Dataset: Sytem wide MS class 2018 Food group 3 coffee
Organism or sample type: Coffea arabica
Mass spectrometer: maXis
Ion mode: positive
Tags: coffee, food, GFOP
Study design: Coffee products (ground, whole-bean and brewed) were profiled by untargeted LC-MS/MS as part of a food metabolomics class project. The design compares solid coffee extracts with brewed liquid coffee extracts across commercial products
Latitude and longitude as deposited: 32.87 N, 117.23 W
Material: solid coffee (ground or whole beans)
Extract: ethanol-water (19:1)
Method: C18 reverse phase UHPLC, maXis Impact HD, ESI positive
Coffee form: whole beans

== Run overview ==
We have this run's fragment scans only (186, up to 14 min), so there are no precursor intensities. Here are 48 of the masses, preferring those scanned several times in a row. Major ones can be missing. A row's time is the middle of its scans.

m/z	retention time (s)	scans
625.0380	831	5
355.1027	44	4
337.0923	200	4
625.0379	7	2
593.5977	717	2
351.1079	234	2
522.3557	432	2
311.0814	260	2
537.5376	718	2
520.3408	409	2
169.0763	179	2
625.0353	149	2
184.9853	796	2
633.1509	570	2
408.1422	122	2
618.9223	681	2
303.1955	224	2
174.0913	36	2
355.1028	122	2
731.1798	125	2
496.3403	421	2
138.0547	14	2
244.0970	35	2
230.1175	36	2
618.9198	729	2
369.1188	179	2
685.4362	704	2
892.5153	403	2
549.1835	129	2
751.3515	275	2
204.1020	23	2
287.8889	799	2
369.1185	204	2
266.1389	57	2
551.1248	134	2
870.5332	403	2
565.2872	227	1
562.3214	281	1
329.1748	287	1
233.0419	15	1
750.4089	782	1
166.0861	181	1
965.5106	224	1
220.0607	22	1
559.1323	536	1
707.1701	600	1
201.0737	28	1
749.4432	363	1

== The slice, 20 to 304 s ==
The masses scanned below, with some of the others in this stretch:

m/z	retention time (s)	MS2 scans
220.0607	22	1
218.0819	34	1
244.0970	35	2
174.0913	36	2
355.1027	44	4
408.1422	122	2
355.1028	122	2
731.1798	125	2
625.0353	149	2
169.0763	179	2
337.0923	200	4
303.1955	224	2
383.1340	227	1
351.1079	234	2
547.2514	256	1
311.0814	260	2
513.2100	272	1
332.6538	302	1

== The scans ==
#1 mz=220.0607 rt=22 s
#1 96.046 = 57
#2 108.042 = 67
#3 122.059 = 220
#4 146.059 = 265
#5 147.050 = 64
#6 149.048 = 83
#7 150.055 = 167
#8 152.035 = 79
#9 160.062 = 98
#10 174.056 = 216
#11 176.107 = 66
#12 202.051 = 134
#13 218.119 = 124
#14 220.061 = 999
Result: The ion is C11H10NO4+.

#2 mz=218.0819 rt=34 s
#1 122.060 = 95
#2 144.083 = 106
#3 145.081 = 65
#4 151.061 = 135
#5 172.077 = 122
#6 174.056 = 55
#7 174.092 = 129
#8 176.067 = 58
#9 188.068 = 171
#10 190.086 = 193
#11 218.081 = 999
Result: The ion is C12H12NO3+. A better scan would help confirm this.

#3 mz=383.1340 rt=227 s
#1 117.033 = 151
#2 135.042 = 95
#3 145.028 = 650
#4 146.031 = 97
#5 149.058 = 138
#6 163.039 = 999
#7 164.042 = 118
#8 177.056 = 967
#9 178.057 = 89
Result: Tentatively Methyl 3-O-feruloylquinate, COC(=O)C1(O)CC(O)C(O)C(OC(=O)C=Cc2ccc(O)c(OC)c2)C1 or a related isomer (C18H22O9, [M+H]+). A better scan would help confirm this.
Peak formulas, by exact mass: 117.033: C8H5O+; 145.028: C9H5O2+; 149.058: C9H9O2+; 163.039: C9H7O3+
Candidates for C18H22O9 [M+H]+, with the chance of each: Methyl 3-O-feruloylquinate, COC(=O)C1(O)CC(O)C(O)C(OC(=O)C=Cc2ccc(O)c(OC)c2)C1 18%; COC(=O)C1(O)CC(O)C(OC(=O)C=Cc2ccc(O)c(OC)c2)C(O)C1 10%; something else 72%

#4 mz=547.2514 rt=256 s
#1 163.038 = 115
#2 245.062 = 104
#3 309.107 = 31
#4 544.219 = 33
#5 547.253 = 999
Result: Ion formula probably C27H40NaO10+.
Peak formulas, by exact mass: 163.038: C9H7O3+; 245.062: C8H14NaO7+; 547.253: C27H40NaO10+ (precursor)

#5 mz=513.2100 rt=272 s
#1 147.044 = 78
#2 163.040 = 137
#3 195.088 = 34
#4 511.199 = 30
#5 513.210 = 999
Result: Ion formula probably C26H34NaO9+. A better scan would help confirm this.

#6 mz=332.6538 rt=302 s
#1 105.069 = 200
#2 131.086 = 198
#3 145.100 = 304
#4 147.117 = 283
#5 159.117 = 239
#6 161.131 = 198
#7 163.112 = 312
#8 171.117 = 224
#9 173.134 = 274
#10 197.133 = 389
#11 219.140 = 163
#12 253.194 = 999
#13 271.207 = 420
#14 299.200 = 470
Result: Fragments with one fitting formula: 131.086 C10H11+.

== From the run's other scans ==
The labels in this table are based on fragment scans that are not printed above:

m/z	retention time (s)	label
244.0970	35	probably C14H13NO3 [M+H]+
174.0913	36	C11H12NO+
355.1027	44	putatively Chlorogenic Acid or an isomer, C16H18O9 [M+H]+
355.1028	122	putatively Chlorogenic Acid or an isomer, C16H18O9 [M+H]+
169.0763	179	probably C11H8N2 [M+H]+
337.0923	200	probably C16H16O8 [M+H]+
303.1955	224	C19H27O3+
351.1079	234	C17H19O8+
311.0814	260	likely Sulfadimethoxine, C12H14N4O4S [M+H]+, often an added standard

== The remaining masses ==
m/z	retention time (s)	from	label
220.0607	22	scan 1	probably C11H10NO4+
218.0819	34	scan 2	probably C12H12NO3+
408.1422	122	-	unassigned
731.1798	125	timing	probably [2M+Na]+ of the molecule that gives 355.1028 (putatively Chlorogenic Acid or an isomer)
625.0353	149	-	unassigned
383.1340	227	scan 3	tentatively Methyl 3-O-feruloylquinate or an isomer, C18H22O9 [M+H]+
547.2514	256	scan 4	tentatively C27H40NaO10+
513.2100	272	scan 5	tentatively C26H34NaO9+
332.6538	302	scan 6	unassigned

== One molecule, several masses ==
- At 122 s, 2 masses probably come from one molecule, putatively Chlorogenic Acid or an isomer (C16H18O9): 355.1028 [M+H]+ and 731.1798 [2M+Na]+.